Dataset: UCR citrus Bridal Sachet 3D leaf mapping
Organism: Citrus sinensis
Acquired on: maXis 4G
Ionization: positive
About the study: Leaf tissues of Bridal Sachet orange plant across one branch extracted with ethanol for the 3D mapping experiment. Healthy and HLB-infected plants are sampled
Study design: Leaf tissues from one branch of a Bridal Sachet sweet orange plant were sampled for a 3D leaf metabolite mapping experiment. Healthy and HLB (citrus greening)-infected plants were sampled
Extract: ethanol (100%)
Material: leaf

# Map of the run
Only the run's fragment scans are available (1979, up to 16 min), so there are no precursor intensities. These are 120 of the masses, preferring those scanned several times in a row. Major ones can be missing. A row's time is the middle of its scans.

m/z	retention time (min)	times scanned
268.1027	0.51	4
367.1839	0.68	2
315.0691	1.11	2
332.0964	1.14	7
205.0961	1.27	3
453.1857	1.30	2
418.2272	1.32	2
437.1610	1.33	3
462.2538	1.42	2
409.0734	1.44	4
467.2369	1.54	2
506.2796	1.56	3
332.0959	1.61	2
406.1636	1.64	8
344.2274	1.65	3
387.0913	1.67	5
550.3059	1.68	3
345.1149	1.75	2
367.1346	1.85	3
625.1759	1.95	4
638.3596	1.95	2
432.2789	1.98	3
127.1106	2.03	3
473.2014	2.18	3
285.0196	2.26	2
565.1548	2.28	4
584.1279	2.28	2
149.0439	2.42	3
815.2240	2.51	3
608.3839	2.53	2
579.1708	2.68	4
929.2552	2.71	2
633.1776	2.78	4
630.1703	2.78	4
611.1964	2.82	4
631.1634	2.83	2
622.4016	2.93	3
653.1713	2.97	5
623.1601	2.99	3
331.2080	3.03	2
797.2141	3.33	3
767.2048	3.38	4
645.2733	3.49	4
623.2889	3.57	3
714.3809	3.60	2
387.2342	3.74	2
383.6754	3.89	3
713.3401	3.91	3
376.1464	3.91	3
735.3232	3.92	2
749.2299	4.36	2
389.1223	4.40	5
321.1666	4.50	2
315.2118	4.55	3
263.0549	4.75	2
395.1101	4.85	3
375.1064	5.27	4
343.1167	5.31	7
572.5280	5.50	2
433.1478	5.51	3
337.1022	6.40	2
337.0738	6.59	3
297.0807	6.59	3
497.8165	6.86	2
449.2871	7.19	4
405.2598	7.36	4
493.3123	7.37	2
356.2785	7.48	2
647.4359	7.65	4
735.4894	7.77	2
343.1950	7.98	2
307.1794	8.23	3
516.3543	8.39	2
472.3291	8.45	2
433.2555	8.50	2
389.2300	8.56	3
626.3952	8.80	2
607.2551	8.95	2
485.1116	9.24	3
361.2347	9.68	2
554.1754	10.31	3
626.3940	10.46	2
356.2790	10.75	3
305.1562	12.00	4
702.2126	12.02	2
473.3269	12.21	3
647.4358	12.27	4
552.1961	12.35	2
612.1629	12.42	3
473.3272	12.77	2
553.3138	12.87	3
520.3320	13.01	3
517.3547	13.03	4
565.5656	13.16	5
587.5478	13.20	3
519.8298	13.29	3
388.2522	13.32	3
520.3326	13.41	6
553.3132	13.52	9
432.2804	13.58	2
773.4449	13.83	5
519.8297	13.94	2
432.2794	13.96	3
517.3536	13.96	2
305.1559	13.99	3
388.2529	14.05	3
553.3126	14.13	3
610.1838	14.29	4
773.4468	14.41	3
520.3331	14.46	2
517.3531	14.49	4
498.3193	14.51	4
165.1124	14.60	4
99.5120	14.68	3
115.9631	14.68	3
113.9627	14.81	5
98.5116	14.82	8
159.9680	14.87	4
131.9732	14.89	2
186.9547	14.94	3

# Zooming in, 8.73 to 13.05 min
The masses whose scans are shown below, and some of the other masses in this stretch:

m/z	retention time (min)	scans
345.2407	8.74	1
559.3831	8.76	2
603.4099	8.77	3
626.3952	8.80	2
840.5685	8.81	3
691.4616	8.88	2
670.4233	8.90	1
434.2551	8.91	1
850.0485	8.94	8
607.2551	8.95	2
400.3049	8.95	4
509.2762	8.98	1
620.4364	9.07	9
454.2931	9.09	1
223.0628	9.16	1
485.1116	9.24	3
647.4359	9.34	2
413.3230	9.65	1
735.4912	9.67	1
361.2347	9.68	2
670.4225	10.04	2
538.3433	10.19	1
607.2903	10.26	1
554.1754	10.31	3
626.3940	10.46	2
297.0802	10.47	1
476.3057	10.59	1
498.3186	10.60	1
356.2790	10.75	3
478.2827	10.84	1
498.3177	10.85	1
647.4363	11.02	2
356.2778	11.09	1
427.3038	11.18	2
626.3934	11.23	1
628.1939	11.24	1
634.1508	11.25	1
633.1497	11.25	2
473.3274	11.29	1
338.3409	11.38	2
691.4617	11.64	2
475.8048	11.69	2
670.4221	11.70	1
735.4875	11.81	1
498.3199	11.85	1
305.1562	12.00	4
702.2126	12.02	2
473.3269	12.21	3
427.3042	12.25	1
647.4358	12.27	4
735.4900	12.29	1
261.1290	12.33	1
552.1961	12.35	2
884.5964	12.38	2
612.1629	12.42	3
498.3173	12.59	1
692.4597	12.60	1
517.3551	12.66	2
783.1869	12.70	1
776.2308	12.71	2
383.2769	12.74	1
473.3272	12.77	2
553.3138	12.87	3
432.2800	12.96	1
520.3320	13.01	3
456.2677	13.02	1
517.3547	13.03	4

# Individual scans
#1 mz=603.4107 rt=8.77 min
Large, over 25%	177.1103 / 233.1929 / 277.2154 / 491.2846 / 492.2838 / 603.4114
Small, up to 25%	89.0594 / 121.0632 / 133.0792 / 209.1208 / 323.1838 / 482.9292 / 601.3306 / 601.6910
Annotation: Tentative composition C32H59O10+. This scan alone may not settle the call.

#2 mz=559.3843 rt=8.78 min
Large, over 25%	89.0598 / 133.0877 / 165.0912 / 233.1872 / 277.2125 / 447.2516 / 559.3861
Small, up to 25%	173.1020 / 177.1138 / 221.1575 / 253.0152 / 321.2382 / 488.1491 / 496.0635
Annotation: Tentative composition C30H55O9+.

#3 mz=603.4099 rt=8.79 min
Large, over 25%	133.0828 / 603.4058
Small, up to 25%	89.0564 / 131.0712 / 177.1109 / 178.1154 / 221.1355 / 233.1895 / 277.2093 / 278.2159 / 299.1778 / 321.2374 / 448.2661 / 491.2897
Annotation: Tentative composition C32H59O10+. This scan alone may not settle the call.

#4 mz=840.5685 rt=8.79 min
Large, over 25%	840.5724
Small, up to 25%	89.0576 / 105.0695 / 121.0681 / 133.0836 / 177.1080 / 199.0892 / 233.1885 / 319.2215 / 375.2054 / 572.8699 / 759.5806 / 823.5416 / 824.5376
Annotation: Precursor loses NH3 to 823.5416. Low-mass fragments fit 105.0695 C8H9+.

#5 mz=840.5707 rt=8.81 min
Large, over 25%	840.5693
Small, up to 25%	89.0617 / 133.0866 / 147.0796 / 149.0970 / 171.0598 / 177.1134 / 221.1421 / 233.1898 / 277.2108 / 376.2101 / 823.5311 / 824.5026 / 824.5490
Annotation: Tentative composition C42H82NO15+. The call may need more than this one scan. (p = 0.53).
Annotated peaks:
  m/z 133.0866 C6H13O3+
  m/z 147.0796 C10H11O+
  m/z 149.0970 C10H13O+
  m/z 233.1898 C16H25O+
  m/z 376.2101 C21H30NO5+
  m/z 823.5311 C42H79O15+ loss of NH3
  m/z 840.5693 C42H82NO15+ (precursor)

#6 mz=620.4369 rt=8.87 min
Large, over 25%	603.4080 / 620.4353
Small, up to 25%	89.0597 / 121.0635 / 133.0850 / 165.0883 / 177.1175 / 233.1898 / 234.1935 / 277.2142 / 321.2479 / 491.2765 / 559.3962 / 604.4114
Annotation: Tentatively Igepal CA, CC(C)(C)CC(C)(C)c1ccc(OCCOCCOCCOCCOCCOCCOCCOCCOCCO)cc1 (C32H58O10, [M+NH4]+). (p = 0.56). Likely class: Benzene and substituted derivatives.
Annotated peaks:
  m/z 89.0597 C4H9O2+
  m/z 121.0635 C8H9O+
  m/z 133.0850 C6H13O3+
  m/z 233.1898 C16H25O+
  m/z 277.2142 C18H29O2+
  m/z 603.4080 C32H59O10+ loss of NH3
  m/z 620.4353 C32H62NO10+ (precursor)
Possible structures for C32H58O10 [M+NH4]+ (probability):
  Igepal CA, CC(C)(C)CC(C)(C)c1ccc(OCCOCCOCCOCCOCCOCCOCCOCCOCCO)cc1 (0.56)
  CCCCCCCCc1ccc(OCCOCCOCCOCCOCCOCCOCCOCCOCCO)cc1 (0.13)
  not listed (0.31)

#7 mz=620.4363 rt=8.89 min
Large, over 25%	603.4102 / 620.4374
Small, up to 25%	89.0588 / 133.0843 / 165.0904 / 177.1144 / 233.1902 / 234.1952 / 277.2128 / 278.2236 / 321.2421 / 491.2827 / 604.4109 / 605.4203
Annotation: Tentatively Igepal CA, CC(C)(C)CC(C)(C)c1ccc(OCCOCCOCCOCCOCCOCCOCCOCCOCCO)cc1 (C32H58O10, [M+NH4]+). (p = 0.57). Likely class: Benzene and substituted derivatives.
Annotated peaks:
  m/z 89.0588 C4H9O2+
  m/z 133.0843 C6H13O3+
  m/z 165.0904 C10H13O2+
  m/z 233.1902 C16H25O+
  m/z 277.2128 C18H29O2+
  m/z 321.2421 C20H33O3+
  m/z 491.2827 C24H43O10+
  m/z 603.4102 C32H59O10+ loss of NH3
  m/z 620.4374 C32H62NO10+ (precursor)
Possible structures for C32H58O10 [M+NH4]+ (probability):
  Igepal CA, CC(C)(C)CC(C)(C)c1ccc(OCCOCCOCCOCCOCCOCCOCCOCCOCCO)cc1 (0.57)
  CCCCCCCCc1ccc(OCCOCCOCCOCCOCCOCCOCCOCCOCCO)cc1 (0.13)
  not listed (0.30)

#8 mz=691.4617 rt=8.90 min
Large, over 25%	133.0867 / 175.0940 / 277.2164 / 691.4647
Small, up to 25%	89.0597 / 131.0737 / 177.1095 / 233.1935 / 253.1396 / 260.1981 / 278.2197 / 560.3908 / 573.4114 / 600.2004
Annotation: Tentative composition C36H67O12+.

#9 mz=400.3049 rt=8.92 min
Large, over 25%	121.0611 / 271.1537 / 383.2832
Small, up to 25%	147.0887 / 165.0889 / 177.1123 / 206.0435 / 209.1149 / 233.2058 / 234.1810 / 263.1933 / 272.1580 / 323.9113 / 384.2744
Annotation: Tentatively Triton X-45(n=4), CC(C)(C)CC(C)(C)c1ccc(OCCOCCOCCOCCO)cc1 (C22H38O5, [M+NH4]+). (p = 0.52). Likely class: Benzene and substituted derivatives. This scan alone may not settle the call.
Annotated peaks:
  m/z 165.0889 C10H13O2+
  m/z 209.1149 C12H17O3+
  m/z 271.1537 C14H23O5+
  m/z 384.2744 C21H38NO5+ loss of CH4
Possible structures for C22H38O5 [M+NH4]+ (probability):
  Triton X-45(n=4), CC(C)(C)CC(C)(C)c1ccc(OCCOCCOCCOCCO)cc1 (0.52)
  not listed (0.48)

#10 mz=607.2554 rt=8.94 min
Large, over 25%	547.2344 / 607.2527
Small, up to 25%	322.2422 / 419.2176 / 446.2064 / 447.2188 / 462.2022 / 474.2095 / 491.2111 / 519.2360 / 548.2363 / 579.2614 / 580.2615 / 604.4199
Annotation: Tentative composition C35H35N4O6+. This scan alone may not settle the call. (p = 0.79).
Annotated peaks:
  m/z 491.2111 C28H31N2O6+
  m/z 519.2360 C32H31N4O3+ loss of C3H4O3
  m/z 547.2344 C33H31N4O4+ loss of C2H4O2
  m/z 579.2614 C34H35N4O5+ loss of CO
  m/z 607.2527 C35H35N4O6+ (precursor)

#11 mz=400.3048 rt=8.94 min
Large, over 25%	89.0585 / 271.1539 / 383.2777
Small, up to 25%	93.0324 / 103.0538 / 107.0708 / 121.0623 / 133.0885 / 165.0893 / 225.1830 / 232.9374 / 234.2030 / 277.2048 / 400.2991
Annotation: Tentatively Triton X-45(n=4), CC(C)(C)CC(C)(C)c1ccc(OCCOCCOCCOCCO)cc1 (C22H38O5, [M+NH4]+). (p = 0.63). Likely class: Benzene and substituted derivatives.
Annotated peaks:
  m/z 93.0324 C6H5O+
  m/z 103.0538 C8H7+
  m/z 107.0708 C4H11O3+
  m/z 165.0893 C10H13O2+
  m/z 225.1830 C14H25O2+
  m/z 271.1539 C14H23O5+
  m/z 383.2777 C22H39O5+ loss of NH3
Possible structures for C22H38O5 [M+NH4]+ (probability):
  Triton X-45(n=4), CC(C)(C)CC(C)(C)c1ccc(OCCOCCOCCOCCO)cc1 (0.63)
  CCCCCC(C)(C)c1ccc(OCCOCCOCCOCCO)cc1 (0.03)
  not listed (0.34)

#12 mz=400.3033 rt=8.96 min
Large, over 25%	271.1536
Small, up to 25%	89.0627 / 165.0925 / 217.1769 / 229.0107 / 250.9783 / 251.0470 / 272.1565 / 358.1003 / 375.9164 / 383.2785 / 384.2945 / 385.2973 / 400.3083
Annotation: Composition C22H42NO5+; not identified further. (p = 0.93).
Annotated peaks:
  m/z 271.1536 C14H23O5+
  m/z 383.2785 C22H39O5+ loss of NH3
  m/z 400.3083 C22H42NO5+ (precursor)

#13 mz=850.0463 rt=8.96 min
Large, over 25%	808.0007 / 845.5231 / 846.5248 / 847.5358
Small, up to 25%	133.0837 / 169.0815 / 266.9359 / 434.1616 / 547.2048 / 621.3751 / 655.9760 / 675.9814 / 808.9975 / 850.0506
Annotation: Precursor loses C3H6 to 808.0007.

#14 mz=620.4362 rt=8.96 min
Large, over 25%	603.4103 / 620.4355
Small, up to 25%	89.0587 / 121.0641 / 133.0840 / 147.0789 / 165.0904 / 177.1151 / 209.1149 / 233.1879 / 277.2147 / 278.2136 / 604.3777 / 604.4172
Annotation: Tentatively Igepal CA, CC(C)(C)CC(C)(C)c1ccc(OCCOCCOCCOCCOCCOCCOCCOCCOCCO)cc1 (C32H58O10, [M+NH4]+). (p = 0.58). Likely class: Benzene and substituted derivatives.
Annotated peaks:
  m/z 89.0587 C4H9O2+
  m/z 121.0641 C8H9O+
  m/z 133.0840 C6H13O3+
  m/z 147.0789 C10H11O+
  m/z 165.0904 C10H13O2+
  m/z 209.1149 C12H17O3+
  m/z 233.1879 C16H25O+
  m/z 277.2147 C18H29O2+
  m/z 603.4103 C32H59O10+ loss of NH3
  m/z 620.4355 C32H62NO10+ (precursor)
Possible structures for C32H58O10 [M+NH4]+ (probability):
  Igepal CA, CC(C)(C)CC(C)(C)c1ccc(OCCOCCOCCOCCOCCOCCOCCOCCOCCO)cc1 (0.58)
  CCCCCCCCc1ccc(OCCOCCOCCOCCOCCOCCOCCOCCOCCO)cc1 (0.13)
  not listed (0.29)

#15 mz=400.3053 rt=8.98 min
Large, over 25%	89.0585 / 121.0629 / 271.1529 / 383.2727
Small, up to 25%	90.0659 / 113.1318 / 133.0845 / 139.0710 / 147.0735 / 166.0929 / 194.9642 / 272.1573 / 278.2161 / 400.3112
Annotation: Composition C22H42NO5+; not identified further. This scan alone may not settle the call. (p = 0.95).
Annotated peaks:
  m/z 113.1318 C8H17+
  m/z 121.0629 C8H9O+
  m/z 271.1529 C14H23O5+

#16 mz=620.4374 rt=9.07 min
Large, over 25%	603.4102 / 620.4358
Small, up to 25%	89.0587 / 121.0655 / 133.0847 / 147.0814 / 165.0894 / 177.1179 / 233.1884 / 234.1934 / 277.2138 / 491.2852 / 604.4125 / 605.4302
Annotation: Tentatively Igepal CA, CC(C)(C)CC(C)(C)c1ccc(OCCOCCOCCOCCOCCOCCOCCOCCOCCO)cc1 (C32H58O10, [M+NH4]+). (p = 0.56). Likely class: Benzene and substituted derivatives.
Annotated peaks:
  m/z 89.0587 C4H9O2+
  m/z 121.0655 C8H9O+
  m/z 133.0847 C6H13O3+
  m/z 147.0814 C10H11O+
  m/z 165.0894 C10H13O2+
  m/z 233.1884 C16H25O+
  m/z 277.2138 C18H29O2+
  m/z 491.2852 C24H43O10+
  m/z 603.4102 C32H59O10+ loss of NH3
  m/z 620.4358 C32H62NO10+ (precursor)
Possible structures for C32H58O10 [M+NH4]+ (probability):
  Igepal CA, CC(C)(C)CC(C)(C)c1ccc(OCCOCCOCCOCCOCCOCCOCCOCCOCCO)cc1 (0.56)
  CCCCCCCCc1ccc(OCCOCCOCCOCCOCCOCCOCCOCCOCCO)cc1 (0.13)
  not listed (0.31)

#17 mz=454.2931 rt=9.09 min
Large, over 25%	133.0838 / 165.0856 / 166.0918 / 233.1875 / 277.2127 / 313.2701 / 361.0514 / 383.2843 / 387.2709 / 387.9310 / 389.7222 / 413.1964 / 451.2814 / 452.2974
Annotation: [M+H]+ of LPE 16:0, C21H44NO7P (rule-based lipid annotation). The spectrum gives chain length, not branching or attachment site.
Annotated peaks:
  m/z 233.1875 C16H25O+
  m/z 277.2127 C18H29O2+
  m/z 313.2701 C19H37O3+

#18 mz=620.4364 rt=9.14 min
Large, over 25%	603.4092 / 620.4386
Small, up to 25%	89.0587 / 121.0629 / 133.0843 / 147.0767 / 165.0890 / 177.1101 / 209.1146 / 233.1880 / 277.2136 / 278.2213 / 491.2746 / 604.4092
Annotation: Tentatively Igepal CA, CC(C)(C)CC(C)(C)c1ccc(OCCOCCOCCOCCOCCOCCOCCOCCOCCO)cc1 (C32H58O10, [M+NH4]+). (p = 0.56). Likely class: Benzene and substituted derivatives.
Annotated peaks:
  m/z 89.0587 C4H9O2+
  m/z 121.0629 C8H9O+
  m/z 133.0843 C6H13O3+
  m/z 165.0890 C10H13O2+
  m/z 177.1101 C8H17O4+
  m/z 209.1146 C12H17O3+
  m/z 233.1880 C16H25O+
  m/z 277.2136 C18H29O2+
  m/z 603.4092 C32H59O10+ loss of NH3
  m/z 620.4386 C32H62NO10+ (precursor)
Possible structures for C32H58O10 [M+NH4]+ (probability):
  Igepal CA, CC(C)(C)CC(C)(C)c1ccc(OCCOCCOCCOCCOCCOCCOCCOCCOCCO)cc1 (0.56)
  CCCCCCCCc1ccc(OCCOCCOCCOCCOCCOCCOCCOCCOCCO)cc1 (0.13)
  not listed (0.31)

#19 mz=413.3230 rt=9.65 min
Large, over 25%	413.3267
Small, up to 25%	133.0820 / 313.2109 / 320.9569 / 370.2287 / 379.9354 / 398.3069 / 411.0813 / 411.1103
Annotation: Composition C22H46NaO5+; not identified further. This ion alone may not settle the call.

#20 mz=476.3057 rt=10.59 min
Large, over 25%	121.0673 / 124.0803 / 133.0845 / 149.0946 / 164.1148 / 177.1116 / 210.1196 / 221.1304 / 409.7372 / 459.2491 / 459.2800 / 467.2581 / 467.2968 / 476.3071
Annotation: Tentative composition C20H46NO11+. Much of the strong signal is not assigned to this ion.

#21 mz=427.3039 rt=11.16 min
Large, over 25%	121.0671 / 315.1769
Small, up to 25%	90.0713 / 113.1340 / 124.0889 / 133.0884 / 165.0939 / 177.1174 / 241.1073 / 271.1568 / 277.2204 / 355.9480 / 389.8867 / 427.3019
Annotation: Composition C24H43O6+; not identified further. This ion alone may not settle the call. (p = 0.95).
Annotated peaks:
  m/z 241.1073 C12H17O5+
  m/z 315.1769 C16H27O6+
  m/z 427.3019 C24H43O6+ (precursor)

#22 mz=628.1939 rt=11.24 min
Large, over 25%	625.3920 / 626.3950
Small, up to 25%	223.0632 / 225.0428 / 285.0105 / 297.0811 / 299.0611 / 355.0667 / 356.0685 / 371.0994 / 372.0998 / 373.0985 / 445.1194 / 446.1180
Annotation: Likely siloxane background ion. This scan alone may not settle the call. (p = 0.93)

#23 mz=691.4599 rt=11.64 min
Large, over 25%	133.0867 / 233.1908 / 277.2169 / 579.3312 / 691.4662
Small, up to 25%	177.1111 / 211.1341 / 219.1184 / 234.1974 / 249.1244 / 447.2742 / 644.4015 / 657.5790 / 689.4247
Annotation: Tentative composition C36H67O12+. This scan alone may not settle the call.

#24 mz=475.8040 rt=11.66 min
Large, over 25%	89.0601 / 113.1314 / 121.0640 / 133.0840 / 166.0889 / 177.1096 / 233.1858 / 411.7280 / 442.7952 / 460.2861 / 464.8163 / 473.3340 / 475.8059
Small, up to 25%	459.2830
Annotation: Low-mass fragments fit 113.1314 C8H17+, 89.0601 C4H9O2+. Commonly read as 89.0601 (polyethylene glycol unit), though other structures fit.

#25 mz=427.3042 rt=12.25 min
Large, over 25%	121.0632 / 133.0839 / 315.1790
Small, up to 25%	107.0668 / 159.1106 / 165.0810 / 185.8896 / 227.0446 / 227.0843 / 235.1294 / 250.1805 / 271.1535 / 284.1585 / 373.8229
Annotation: Composition C24H43O6+; not identified further. This ion alone may not settle the call. (p = 0.95).
Annotated peaks:
  m/z 121.0632 C8H9O+
  m/z 271.1535 C14H23O5+
  m/z 315.1790 C16H27O6+

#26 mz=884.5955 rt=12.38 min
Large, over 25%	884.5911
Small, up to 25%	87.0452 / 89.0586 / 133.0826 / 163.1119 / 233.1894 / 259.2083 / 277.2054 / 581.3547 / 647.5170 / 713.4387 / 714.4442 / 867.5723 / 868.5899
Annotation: Precursor loses NH3 to 867.5723. Low-mass fragments fit 89.0586 C4H9O2+, 87.0452 C4H7O2+. Commonly read as 89.0586 (polyethylene glycol unit), though other structures fit.

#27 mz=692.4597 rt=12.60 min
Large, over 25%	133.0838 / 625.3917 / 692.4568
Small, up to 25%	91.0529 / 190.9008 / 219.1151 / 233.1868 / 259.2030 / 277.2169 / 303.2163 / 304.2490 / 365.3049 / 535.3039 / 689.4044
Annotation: Tentative composition C36H67O12+. The selected precursor is its M+1 isotope peak.

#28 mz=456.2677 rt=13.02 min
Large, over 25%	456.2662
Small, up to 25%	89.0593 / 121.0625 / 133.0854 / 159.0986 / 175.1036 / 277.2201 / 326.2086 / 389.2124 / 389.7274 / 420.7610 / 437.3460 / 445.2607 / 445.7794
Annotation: Low-mass fragments fit 89.0593 C4H9O2+. Commonly read as 89.0593 (polyethylene glycol unit), though other structures fit.

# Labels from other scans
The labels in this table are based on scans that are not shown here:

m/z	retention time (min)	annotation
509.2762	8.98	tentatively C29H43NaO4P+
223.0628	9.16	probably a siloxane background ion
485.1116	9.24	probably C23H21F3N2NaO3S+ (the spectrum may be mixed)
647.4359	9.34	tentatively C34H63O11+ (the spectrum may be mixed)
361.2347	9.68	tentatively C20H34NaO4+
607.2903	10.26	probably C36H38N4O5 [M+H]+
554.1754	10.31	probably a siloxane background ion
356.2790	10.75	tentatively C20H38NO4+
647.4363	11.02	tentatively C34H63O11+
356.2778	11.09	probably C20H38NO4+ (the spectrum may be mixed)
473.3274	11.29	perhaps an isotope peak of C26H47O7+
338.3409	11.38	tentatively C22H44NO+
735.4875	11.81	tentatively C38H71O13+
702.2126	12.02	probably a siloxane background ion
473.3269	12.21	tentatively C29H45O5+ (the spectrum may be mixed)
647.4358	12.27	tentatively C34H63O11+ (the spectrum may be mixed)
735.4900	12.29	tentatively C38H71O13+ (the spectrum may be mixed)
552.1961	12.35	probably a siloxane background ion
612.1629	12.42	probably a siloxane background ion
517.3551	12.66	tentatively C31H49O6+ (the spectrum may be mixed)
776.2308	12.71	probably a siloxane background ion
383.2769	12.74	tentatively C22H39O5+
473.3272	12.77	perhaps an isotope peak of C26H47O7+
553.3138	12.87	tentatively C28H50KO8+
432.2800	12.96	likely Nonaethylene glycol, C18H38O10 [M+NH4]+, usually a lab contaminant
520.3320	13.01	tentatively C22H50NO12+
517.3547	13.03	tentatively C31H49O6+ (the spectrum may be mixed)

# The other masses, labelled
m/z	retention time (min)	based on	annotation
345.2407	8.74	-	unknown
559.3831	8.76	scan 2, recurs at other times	tentatively C30H55O9+ (perhaps background, or a peak's tail)
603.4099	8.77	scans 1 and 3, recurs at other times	tentatively C32H59O10+ (perhaps background, or a peak's tail)
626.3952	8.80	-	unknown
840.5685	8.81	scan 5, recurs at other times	tentatively C42H82NO15+ (perhaps background, or a peak's tail)
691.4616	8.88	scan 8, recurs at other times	tentatively C36H67O12+ (perhaps background, or a peak's tail)
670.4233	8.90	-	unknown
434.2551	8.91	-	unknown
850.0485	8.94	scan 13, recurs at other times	unknown (perhaps background, or a peak's tail)
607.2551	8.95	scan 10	tentatively C35H35N4O6+
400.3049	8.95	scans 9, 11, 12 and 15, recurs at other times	tentatively Triton X-45(n=4), C22H38O5 [M+NH4]+, usually a lab contaminant (perhaps background, or a peak's tail)
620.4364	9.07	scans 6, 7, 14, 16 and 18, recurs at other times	tentatively Igepal CA, C32H58O10 [M+NH4]+, usually a lab contaminant (perhaps background, or a peak's tail)
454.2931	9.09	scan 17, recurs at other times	LPE 16:0, C21H44NO7P [M+H]+ (perhaps background, or a peak's tail)
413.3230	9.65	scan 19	probably C22H46NaO5+
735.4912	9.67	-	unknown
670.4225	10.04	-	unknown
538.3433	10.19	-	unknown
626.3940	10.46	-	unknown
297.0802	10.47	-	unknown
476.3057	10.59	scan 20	tentatively C20H46NO11+ (the spectrum may be mixed)
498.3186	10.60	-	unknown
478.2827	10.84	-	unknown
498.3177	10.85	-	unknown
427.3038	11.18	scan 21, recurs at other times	probably C24H43O6+ (perhaps background, or a peak's tail)
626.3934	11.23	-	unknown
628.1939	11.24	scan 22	probably a siloxane background ion
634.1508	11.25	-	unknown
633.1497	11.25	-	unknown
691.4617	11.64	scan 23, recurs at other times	tentatively C36H67O12+ (perhaps background, or a peak's tail)
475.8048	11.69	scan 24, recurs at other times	unknown (perhaps background, or a peak's tail)
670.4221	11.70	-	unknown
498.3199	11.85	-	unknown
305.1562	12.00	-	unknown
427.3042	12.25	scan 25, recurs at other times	probably C24H43O6+ (perhaps background, or a peak's tail)
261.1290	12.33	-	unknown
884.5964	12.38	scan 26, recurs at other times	unknown (perhaps background, or a peak's tail)
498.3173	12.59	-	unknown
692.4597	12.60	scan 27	perhaps an isotope peak of C36H67O12+
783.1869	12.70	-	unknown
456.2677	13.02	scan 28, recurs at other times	unknown (perhaps background, or a peak's tail)